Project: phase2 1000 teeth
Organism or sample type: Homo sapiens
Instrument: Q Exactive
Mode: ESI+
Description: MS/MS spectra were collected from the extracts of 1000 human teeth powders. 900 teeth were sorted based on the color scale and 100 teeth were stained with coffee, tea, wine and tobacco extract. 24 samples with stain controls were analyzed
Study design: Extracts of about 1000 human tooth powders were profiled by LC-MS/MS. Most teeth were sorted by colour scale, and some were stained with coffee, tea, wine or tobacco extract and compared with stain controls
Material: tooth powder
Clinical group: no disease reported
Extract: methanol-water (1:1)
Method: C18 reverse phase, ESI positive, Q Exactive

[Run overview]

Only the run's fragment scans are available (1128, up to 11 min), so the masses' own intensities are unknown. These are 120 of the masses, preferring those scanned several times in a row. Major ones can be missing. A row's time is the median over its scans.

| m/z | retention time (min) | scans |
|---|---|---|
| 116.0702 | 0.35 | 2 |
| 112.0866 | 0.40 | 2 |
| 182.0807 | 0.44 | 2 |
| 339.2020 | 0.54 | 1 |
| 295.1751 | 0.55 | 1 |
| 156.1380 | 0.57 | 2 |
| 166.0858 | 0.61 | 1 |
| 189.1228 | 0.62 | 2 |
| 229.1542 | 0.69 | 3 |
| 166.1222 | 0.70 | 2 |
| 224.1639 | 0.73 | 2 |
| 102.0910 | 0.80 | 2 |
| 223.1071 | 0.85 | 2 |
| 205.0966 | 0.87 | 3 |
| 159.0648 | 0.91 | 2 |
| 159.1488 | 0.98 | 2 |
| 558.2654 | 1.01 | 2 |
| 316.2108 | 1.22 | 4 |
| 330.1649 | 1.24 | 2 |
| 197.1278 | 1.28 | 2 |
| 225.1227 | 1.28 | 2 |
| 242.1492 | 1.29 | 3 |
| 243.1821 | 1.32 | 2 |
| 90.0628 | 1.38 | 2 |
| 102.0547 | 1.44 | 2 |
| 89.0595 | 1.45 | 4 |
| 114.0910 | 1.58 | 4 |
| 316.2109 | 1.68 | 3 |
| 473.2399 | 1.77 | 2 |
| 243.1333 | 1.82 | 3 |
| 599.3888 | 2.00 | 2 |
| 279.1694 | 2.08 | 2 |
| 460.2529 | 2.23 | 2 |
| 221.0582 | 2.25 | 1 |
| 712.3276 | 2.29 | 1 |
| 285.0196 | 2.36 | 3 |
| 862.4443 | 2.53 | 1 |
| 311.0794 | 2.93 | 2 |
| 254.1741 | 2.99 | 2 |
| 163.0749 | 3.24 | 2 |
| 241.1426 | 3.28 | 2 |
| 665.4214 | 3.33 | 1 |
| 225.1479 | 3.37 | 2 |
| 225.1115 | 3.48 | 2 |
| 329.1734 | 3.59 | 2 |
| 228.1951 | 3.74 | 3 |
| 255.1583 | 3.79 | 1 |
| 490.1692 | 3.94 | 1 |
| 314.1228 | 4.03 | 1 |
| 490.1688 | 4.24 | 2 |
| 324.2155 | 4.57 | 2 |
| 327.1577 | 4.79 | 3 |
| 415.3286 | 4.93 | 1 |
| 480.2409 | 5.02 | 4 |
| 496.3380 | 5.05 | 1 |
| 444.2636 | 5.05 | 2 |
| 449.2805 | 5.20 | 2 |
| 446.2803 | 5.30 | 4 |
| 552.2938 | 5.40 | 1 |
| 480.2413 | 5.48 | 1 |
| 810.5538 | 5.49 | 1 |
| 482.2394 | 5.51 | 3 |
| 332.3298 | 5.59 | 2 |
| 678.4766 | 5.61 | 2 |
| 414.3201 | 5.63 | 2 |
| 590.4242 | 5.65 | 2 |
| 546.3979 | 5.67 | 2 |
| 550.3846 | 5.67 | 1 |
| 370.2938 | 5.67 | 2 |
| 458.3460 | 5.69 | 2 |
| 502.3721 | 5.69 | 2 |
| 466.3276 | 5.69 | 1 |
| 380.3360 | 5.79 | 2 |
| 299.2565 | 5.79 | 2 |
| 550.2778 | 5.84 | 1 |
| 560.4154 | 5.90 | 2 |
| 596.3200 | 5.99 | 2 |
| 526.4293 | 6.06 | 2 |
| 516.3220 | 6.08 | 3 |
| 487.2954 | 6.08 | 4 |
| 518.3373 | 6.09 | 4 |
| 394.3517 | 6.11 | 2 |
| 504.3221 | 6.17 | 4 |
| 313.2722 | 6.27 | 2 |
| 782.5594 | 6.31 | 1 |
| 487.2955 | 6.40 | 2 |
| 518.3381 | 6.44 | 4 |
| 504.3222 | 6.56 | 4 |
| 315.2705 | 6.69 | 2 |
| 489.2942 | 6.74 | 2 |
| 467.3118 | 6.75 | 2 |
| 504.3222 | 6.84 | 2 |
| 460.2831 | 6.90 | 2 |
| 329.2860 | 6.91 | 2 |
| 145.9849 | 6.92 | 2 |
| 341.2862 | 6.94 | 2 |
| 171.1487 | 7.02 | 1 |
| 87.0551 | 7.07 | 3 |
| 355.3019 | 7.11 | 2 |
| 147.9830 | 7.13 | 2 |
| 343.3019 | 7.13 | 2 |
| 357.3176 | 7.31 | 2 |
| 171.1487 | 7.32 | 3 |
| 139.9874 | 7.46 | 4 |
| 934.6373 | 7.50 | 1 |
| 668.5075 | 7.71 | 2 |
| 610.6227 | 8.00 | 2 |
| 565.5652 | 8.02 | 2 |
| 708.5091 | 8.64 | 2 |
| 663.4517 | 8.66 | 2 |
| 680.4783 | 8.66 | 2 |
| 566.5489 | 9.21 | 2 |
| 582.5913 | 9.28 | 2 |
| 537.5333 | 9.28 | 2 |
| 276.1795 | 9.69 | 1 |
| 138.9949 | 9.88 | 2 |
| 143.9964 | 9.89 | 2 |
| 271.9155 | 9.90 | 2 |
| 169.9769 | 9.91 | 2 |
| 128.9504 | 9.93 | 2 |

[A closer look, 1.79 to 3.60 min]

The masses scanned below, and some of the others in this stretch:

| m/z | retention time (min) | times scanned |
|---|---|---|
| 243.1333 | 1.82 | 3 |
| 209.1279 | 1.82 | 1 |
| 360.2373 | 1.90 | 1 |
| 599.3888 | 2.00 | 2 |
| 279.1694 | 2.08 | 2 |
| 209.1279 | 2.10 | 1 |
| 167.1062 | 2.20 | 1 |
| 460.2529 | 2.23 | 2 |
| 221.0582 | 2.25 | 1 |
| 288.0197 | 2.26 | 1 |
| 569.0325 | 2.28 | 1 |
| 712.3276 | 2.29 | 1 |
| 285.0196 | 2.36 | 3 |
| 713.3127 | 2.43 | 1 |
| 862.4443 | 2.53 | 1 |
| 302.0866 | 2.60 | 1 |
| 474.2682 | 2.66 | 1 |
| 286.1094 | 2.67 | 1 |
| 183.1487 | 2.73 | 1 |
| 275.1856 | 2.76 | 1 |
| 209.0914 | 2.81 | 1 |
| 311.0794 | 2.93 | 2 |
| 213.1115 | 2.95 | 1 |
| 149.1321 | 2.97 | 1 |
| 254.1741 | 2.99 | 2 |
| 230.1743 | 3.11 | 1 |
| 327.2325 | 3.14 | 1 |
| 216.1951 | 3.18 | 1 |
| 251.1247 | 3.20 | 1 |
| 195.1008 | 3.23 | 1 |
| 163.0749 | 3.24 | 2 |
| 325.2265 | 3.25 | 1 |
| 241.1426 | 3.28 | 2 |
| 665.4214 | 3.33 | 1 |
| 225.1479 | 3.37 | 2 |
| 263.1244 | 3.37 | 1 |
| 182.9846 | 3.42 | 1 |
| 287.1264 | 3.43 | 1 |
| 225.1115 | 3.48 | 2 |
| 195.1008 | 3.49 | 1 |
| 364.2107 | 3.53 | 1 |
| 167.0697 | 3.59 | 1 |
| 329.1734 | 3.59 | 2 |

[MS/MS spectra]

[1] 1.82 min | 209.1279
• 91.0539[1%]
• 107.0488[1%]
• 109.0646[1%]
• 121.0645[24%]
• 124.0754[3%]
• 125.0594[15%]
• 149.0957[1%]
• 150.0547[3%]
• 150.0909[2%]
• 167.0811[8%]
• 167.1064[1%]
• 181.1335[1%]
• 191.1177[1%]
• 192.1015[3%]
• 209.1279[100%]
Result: Composition C11H17N2O2+; not identified further.
Annotated peaks:
91.0539 C7H7+
107.0488 C7H7O+
121.0645 C8H9O+ (C3H8N2O lost)
124.0754 C7H10NO+ (C4H7NO lost)
125.0594 C7H9O2+ (C4H8N2 lost)
150.0547 C8H8NO2+ (C3H9N lost)
150.0909 C9H12NO+ (C2H5NO lost)
167.0811 C8H11N2O2+ (C3H6 lost)
167.1064 C10H15O2+ (CH2N2 lost)
192.1015 C11H14NO2+ (NH3 lost)
209.1279 C11H17N2O2+ (precursor)

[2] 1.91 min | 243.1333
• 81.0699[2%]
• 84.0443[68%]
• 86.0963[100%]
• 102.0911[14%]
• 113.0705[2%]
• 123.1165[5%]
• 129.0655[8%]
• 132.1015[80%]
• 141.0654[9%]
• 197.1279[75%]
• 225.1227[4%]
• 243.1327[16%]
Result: Composition C11H19N2O4+; not identified further. Class: Carboxylic acids and derivatives.
Annotated peaks:
84.0443 C4H6NO+
86.0963 C5H12N+
102.0911 C5H12NO+
123.1165 C9H15+
129.0655 C5H9N2O2+
132.1015 C6H14NO2+
141.0654 C6H9N2O2+
197.1279 C10H17N2O2+ (CH2O2 lost)
243.1327 C11H19N2O4+ (precursor)

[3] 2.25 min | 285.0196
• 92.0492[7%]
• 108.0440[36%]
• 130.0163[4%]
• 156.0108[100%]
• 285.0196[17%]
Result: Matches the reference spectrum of Sulfachloropyridazine. Formula C10H9ClN4O2S, ion [M+H]+, structure Nc1ccc(S(=O)(=O)Nc2ccc(Cl)nn2)cc1. (Benzenoids > Benzene and substituted derivatives).
Annotated peaks:
92.0492 C6H6N+
108.0440 C6H6NO+
130.0163 C4H5ClN3+
156.0108 C6H6NO2S+
285.0196 C10H10ClN4O2S+ (precursor)

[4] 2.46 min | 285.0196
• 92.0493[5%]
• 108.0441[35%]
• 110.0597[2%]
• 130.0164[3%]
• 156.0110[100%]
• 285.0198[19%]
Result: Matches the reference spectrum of Sulfachloropyridazine. Formula C10H9ClN4O2S, ion [M+H]+, structure Nc1ccc(S(=O)(=O)Nc2ccc(Cl)nn2)cc1. Regioisomers cannot be ruled out by MS2. Compound class: Benzenoids / Benzene and substituted derivatives.
Annotated peaks:
92.0493 C6H6N+
108.0441 C6H6NO+
110.0597 C6H8NO+
130.0164 C4H5ClN3+
156.0110 C6H6NO2S+
285.0198 C10H10ClN4O2S+ (precursor)

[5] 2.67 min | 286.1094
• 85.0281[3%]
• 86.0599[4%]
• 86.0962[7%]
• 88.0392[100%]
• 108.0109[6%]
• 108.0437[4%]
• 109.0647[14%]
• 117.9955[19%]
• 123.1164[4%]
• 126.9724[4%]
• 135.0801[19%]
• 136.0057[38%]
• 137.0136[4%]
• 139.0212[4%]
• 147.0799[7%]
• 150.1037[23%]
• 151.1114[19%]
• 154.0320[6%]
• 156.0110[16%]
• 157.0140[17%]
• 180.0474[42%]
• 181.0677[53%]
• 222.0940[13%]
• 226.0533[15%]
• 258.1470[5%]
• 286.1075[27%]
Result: Ion C13H20NO4S+, likely [M+H]+ of C13H19NO4S; structure open.
Annotated peaks:
86.0962 C5H12N+
88.0392 C3H6NO2+
108.0109 C2H6NO2S+
109.0647 C7H9O+
117.9955 C3H4NO2S+
123.1164 C9H15+
135.0801 C9H11O+
136.0057 C3H6NO3S+
139.0212 C7H7OS+
147.0799 C10H11O+
150.1037 C10H14O+•
151.1114 C10H15O+
154.0320 C7H8NOS+
156.0110 C6H6NO2S+
180.0474 C9H10NOS+
181.0677 C10H13OS+
222.0940 C12H16NOS+ (CH2O2 + H2O lost)
226.0533 C10H12NO3S+ (C3H8O lost)
286.1075 C13H20NO4S+ (precursor)

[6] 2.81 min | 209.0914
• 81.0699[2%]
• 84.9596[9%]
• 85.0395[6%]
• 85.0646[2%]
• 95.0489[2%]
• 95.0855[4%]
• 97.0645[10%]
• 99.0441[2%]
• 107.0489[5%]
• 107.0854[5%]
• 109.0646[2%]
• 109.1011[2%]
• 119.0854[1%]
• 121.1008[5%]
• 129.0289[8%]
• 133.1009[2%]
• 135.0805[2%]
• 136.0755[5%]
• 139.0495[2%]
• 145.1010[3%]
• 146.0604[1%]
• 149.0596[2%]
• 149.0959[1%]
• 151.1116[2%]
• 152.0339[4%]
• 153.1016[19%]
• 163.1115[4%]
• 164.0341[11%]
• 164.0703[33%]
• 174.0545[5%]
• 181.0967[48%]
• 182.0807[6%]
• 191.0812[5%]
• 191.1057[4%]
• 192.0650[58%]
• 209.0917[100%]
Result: Composition C10H13N2O3+; not identified further.
Annotated peaks:
85.0395 C3H5N2O+
85.0646 C5H9O+
95.0855 C7H11+
97.0645 C6H9O+
107.0489 C7H7O+
107.0854 C8H11+
121.1008 C9H13+ (CN2O3 lost)
129.0289 C4H5N2O3+ (C6H8 lost)
136.0755 C8H10NO+ (C2H3NO2 lost)
152.0339 C7H6NO3+ (C3H7N lost)
153.1016 C8H13N2O+ (C2O2 lost)
164.0341 C8H6NO3+ (C2H7N lost)
164.0703 C9H10NO2+ (CH3NO lost)
174.0545 C10H8NO2+ (H2O + NH3 lost)
181.0967 C9H13N2O2+ (CO lost)
182.0807 C9H12NO3+ (HCN lost)
191.0812 C10H11N2O2+ (H2O lost)
192.0650 C10H10NO3+ (NH3 lost)
209.0917 C10H13N2O3+ (precursor)
Possible structures for C10H12N2O3 [M+H]+ (probability):
Allobarbital, C=CCC1(CC=C)C(=O)NC(=O)NC1=O (0.20)
not listed (0.80)

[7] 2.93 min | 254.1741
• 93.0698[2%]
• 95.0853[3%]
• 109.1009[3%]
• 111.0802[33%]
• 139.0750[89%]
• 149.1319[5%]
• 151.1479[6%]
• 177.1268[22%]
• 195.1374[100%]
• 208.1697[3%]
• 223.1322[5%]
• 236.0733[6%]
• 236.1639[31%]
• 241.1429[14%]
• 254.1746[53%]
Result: Ion C14H24NO3+, likely [M+H]+ of C14H23NO3; structure open.
Annotated peaks:
111.0802 C7H11O+
139.0750 C8H11O2+
149.1319 C11H17+
151.1479 C11H19+
177.1268 C12H17O+ (C2H7NO2 lost)
195.1374 C12H19O2+ (C2H5NO lost)
223.1322 C13H19O3+ (CH5N lost)
236.1639 C14H22NO2+ (H2O lost)
254.1746 C14H24NO3+ (precursor)

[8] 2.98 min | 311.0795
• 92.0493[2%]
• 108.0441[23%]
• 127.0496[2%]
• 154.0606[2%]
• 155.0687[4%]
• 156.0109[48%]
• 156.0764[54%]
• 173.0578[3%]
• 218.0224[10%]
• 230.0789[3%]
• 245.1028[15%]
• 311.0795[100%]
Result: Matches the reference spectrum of Sulfadimethoxine. Formula C12H14N4O4S, ion [M+H]+, structure COc1cc(NS(=O)(=O)c2ccc(N)cc2)nc(OC)n1. Isomers are not excluded. Belongs to Benzenoids > Benzene and substituted derivatives.
Annotated peaks:
92.0493 C6H6N+
108.0441 C6H6NO+
127.0496 C5H7N2O2+
154.0606 C6H8N3O2+
156.0109 C6H6NO2S+
156.0764 C6H10N3O2+
218.0224 C6H8N3O4S+ (C6H7N lost)
245.1028 C12H13N4O2+ (H2O2S lost)
311.0795 C12H15N4O4S+ (precursor)

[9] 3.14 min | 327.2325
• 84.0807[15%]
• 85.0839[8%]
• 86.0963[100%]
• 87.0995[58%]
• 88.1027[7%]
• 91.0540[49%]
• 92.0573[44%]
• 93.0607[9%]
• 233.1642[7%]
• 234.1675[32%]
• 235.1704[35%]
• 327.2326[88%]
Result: Fragments with one fitting formula: 91.0540 C7H7+, 86.0963 C5H12N+, 84.0807 C5H10N+. Possible markers: 91.0540 (benzyl or tropylium), 86.0963 (leucine or isoleucine immonium). No formula scored well. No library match.

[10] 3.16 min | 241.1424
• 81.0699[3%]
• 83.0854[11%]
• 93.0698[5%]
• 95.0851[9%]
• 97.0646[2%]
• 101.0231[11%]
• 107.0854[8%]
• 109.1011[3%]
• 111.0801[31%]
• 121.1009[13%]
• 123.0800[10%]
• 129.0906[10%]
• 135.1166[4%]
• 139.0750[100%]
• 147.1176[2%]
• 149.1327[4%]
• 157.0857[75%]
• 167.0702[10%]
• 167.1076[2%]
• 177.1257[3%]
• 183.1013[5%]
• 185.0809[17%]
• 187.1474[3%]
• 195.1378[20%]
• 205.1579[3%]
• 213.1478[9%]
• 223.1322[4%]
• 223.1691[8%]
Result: Composition C13H21O4+; not identified further.
Annotated peaks:
83.0854 C6H11+
93.0698 C7H9+
95.0851 C7H11+
101.0231 C4H5O3+
107.0854 C8H11+
111.0801 C7H11O+
121.1009 C9H13+
123.0800 C8H11O+
129.0906 C7H13O2+
139.0750 C8H11O2+
149.1327 C11H17+ (C2H4O4 lost)
157.0857 C8H13O3+ (C5H8O lost)
167.0702 C9H11O3+ (C4H10O lost)
183.1013 C10H15O3+ (C3H6O lost)
185.0809 C9H13O4+ (C4H8 lost)
195.1378 C12H19O2+ (CH2O2 lost)
213.1478 C12H21O3+ (CO lost)

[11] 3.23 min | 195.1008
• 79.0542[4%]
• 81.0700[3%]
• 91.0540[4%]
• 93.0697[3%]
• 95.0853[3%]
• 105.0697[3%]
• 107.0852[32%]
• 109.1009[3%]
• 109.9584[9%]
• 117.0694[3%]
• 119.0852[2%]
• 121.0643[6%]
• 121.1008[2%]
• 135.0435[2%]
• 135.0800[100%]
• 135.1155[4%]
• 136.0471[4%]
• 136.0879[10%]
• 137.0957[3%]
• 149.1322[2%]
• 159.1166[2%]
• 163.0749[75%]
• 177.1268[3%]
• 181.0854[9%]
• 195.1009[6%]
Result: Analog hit: Sinapyl alcohol | COc1cc(C=CCO)cc(OC)c1O | [M+H-H2O]+ | delta +2.0157 | +H2. 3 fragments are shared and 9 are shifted. Ion formula C11H15O3+. Likely change: two more hydrogens (a reduced form). The link is tentative.
Annotated peaks:
79.0542 C6H7+
81.0700 C6H9+
91.0540 C7H7+
93.0697 C7H9+
95.0853 C7H11+
105.0697 C8H9+ (C3H6O3 lost)
107.0852 C8H11+ (C3H4O3 lost)
109.1009 C8H13+ (C3H2O3 lost)
117.0694 C9H9+ (C2H6O3 lost)
119.0852 C9H11+ (C2H4O3 lost)
121.0643 C8H9O+ (C3H6O2 lost)
121.1008 C9H13+ (C2H2O3 lost)
135.0435 C8H7O2+ (C3H8O lost)
135.0800 C9H11O+ (C2H4O2 lost)
137.0957 C9H13O+ (C2H2O2 lost)
163.0749 C10H11O2+ (CH4O lost)
195.1009 C11H15O3+ (precursor)

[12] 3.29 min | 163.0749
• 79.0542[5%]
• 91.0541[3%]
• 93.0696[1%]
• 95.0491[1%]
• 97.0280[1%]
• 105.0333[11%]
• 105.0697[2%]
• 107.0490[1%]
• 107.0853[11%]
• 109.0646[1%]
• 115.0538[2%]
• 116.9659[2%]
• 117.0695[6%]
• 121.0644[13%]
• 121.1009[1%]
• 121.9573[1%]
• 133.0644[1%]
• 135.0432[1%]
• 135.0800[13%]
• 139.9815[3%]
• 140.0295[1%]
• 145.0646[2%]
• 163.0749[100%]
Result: Composition C10H11O2+; not identified further.
Annotated peaks:
79.0542 C6H7+ (C4H4O2 lost)
91.0541 C7H7+ (C3H4O2 lost)
93.0696 C7H9+ (C3H2O2 lost)
95.0491 C6H7O+ (C4H4O lost)
97.0280 C5H5O2+ (C5H6 lost)
105.0333 C7H5O+ (C3H6O lost)
105.0697 C8H9+ (C2H2O2 lost)
107.0490 C7H7O+ (C3H4O lost)
107.0853 C8H11+ (C2O2 lost)
109.0646 C7H9O+ (C3H2O lost)
115.0538 C9H7+ (CH4O2 lost)
117.0695 C9H9+ (CH2O2 lost)
121.0644 C8H9O+ (C2H2O lost)
135.0432 C8H7O2+ (C2H4 lost)
135.0800 C9H11O+ (CO lost)
145.0646 C10H9O+ (H2O lost)
163.0749 C10H11O2+ (precursor)

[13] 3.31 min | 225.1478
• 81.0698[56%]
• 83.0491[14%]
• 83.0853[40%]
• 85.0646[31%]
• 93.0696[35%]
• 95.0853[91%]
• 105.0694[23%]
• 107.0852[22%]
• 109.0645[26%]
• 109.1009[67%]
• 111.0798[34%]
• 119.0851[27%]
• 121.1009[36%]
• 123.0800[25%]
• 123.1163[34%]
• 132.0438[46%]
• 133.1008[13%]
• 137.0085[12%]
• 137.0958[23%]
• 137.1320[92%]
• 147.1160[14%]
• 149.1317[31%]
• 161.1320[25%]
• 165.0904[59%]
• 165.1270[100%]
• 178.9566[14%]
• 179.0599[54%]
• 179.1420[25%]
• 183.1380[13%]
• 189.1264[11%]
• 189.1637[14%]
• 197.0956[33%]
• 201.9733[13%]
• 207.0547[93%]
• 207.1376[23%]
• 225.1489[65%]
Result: Composition C13H21O3+; not identified further.
Annotated peaks:
81.0698 C6H9+
83.0491 C5H7O+
83.0853 C6H11+
85.0646 C5H9O+
93.0696 C7H9+
95.0853 C7H11+
105.0694 C8H9+
107.0852 C8H11+
109.0645 C7H9O+
109.1009 C8H13+
111.0798 C7H11O+
119.0851 C9H11+
121.1009 C9H13+
123.0800 C8H11O+
123.1163 C9H15+
133.1008 C10H13+ (C3H8O3 lost)
137.0958 C9H13O+ (C4H8O2 lost)
137.1320 C10H17+ (C3H4O3 lost)
147.1160 C11H15+ (C2H6O3 lost)
149.1317 C11H17+ (C2H4O3 lost)
161.1320 C12H17+ (CH2O2 + H2O lost)
165.0904 C10H13O2+ (C3H8O lost)
165.1270 C11H17O+ (C2H4O2 lost)
179.1420 C12H19O+ (CH2O2 lost)
183.1380 C11H19O2+ (C2H2O lost)
189.1264 C13H17O+ (2 H2O lost)
207.1376 C13H19O2+ (H2O lost)
225.1489 C13H21O3+ (precursor)

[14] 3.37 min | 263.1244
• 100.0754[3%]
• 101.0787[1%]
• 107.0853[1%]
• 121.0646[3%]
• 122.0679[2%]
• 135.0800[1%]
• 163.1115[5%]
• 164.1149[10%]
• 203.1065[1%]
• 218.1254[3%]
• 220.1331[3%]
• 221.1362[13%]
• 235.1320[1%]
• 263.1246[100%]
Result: Composition C13H20NaO4+; not identified further. This ion alone may not settle the call.

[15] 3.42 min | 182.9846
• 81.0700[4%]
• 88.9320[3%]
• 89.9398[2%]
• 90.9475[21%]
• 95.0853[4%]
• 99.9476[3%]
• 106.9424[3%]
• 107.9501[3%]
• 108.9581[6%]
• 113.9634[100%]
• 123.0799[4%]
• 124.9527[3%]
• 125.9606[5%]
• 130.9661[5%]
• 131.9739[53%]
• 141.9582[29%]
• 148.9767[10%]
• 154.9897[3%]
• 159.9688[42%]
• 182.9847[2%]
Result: Likely inorganic or metal-containing ion.

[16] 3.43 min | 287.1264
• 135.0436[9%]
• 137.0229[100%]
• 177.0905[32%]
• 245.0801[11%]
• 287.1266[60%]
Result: Ion C17H19O4+, likely [M+H]+ of C17H18O4; structure open. Class: Benzene and substituted derivatives.
Annotated peaks:
135.0436 C8H7O2+
137.0229 C7H5O3+
177.0905 C11H13O2+
245.0801 C14H13O4+ (C3H6 lost)
287.1266 C17H19O4+ (precursor)

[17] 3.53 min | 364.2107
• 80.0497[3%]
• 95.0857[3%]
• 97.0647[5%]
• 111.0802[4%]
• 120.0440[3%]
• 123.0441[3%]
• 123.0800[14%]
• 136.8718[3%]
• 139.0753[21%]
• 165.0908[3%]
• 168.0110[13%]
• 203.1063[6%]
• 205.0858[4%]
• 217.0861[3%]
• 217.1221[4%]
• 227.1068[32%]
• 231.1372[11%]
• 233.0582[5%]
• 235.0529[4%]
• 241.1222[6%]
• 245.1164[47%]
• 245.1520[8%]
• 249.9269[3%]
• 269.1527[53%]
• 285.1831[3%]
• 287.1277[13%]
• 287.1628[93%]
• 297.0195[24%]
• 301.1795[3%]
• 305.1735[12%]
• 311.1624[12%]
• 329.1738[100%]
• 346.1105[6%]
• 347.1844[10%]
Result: Ion C20H30NO5+, likely [M+NH4]+ of C20H26O5; structure open.
Annotated peaks:
97.0647 C6H9O+
123.0800 C8H11O+
139.0753 C8H11O2+
203.1063 C13H15O2+
231.1372 C15H19O2+
245.1164 C15H17O3+
245.1520 C16H21O2+
269.1527 C18H21O2+
287.1277 C17H19O4+
287.1628 C18H23O3+ (C2H7NO2 lost)
305.1735 C18H25O4+ (C2H5NO lost)
311.1624 C20H23O3+ (2 H2O + NH3 lost)
329.1738 C20H25O4+ (H2O + NH3 lost)
347.1844 C20H27O5+ (NH3 lost)

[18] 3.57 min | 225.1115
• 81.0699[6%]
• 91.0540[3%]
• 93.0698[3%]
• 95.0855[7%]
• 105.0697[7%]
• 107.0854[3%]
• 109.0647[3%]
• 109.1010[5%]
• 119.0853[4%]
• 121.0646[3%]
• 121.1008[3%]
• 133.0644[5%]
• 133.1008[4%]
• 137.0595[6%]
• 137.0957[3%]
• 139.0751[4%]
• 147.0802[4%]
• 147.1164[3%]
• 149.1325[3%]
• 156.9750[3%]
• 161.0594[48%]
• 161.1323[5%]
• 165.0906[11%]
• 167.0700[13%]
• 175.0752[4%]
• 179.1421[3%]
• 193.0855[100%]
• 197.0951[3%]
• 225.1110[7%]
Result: Ion C12H17O4+, likely [M+H]+ of C12H16O4; structure open.
Annotated peaks:
81.0699 C6H9+
95.0855 C7H11+
105.0697 C8H9+
109.1010 C8H13+
119.0853 C9H11+
133.0644 C9H9O+ (C3H8O3 lost)
137.0595 C8H9O2+ (C4H8O2 lost)
161.0594 C10H9O2+
165.0906 C10H13O2+ (C2H4O2 lost)
167.0700 C9H11O3+ (C3H6O lost)
175.0752 C11H11O2+
193.0855 C11H13O3+ (CH4O lost)
225.1110 C12H17O4+ (precursor)
Possible structures for C12H16O4 [M+H]+ (probability):
COC(=O)C1=COC(OC)C2C(C)=CCC12 (0.06)
COC1=CC(=O)C(C)=C(CC(C)OC)C1=O (in silico) (0.06)
not listed (0.88)

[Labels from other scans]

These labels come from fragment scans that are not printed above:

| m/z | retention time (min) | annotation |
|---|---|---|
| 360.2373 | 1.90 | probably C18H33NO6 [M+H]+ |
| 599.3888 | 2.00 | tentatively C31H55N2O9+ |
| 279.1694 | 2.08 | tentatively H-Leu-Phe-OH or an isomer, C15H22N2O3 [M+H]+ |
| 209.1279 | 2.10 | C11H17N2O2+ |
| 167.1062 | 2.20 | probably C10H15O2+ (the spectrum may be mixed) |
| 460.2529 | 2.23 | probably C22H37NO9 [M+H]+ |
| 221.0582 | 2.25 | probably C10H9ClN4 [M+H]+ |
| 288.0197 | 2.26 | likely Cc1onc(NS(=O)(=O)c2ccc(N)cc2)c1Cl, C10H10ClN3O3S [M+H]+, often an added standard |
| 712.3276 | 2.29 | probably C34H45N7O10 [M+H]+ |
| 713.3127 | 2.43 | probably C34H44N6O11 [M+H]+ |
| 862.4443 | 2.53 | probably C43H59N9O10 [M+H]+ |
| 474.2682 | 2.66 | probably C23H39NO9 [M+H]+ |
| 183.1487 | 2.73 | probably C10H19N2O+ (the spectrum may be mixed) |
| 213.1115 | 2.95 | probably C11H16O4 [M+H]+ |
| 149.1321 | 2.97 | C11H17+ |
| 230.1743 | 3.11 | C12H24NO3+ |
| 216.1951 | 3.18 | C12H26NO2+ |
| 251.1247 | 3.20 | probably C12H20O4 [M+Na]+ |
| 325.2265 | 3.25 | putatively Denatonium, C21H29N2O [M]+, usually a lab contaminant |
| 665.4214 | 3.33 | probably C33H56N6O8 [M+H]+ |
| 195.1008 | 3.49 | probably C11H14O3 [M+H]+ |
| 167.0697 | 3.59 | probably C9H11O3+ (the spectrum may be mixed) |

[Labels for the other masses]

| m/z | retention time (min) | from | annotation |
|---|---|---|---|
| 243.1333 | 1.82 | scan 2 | C11H19N2O4+ |
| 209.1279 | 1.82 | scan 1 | C11H17N2O2+ |
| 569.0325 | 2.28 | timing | probably [2M+H]+ of the molecule that gives 285.0196 (putatively Sulfachloropyridazine), often an added standard |
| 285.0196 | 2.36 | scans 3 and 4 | putatively Sulfachloropyridazine, C10H9ClN4O2S [M+H]+, often an added standard |
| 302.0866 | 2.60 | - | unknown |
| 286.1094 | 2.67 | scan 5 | probably C13H19NO4S [M+H]+ |
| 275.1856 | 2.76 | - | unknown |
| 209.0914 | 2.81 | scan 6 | C10H13N2O3+ |
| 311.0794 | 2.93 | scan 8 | putatively Sulfadimethoxine, C12H14N4O4S [M+H]+, often an added standard |
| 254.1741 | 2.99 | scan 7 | probably C14H23NO3 [M+H]+ |
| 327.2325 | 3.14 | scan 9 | unknown |
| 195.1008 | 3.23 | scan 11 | C11H15O3+ |
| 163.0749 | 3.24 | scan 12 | C10H11O2+ |
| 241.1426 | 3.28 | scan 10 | C13H21O4+ |
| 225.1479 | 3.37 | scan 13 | C13H21O3+ |
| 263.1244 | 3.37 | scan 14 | probably C13H20NaO4+ |
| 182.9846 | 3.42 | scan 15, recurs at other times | probably an inorganic or metal-containing ion (perhaps background, or a peak's tail) |
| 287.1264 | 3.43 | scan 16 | probably C17H18O4 [M+H]+ |
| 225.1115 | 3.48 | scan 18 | probably C12H16O4 [M+H]+ |
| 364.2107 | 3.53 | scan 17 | probably C20H26O5 [M+NH4]+ |
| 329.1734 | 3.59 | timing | probably [M+H-H2O]+ of the molecule that gives 364.2107 (C20H26O5) |

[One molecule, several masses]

- At 2.36 min, 2 masses probably come from one molecule, putatively Sulfachloropyridazine (C10H9ClN4O2S), often an added standard: 285.0196 [M+H]+ and 569.0325 [2M+H]+.
- At 3.53 min, 2 masses probably come from one molecule, C20H26O5: 364.2107 [M+NH4]+ and 329.1734 [M+H-H2O]+.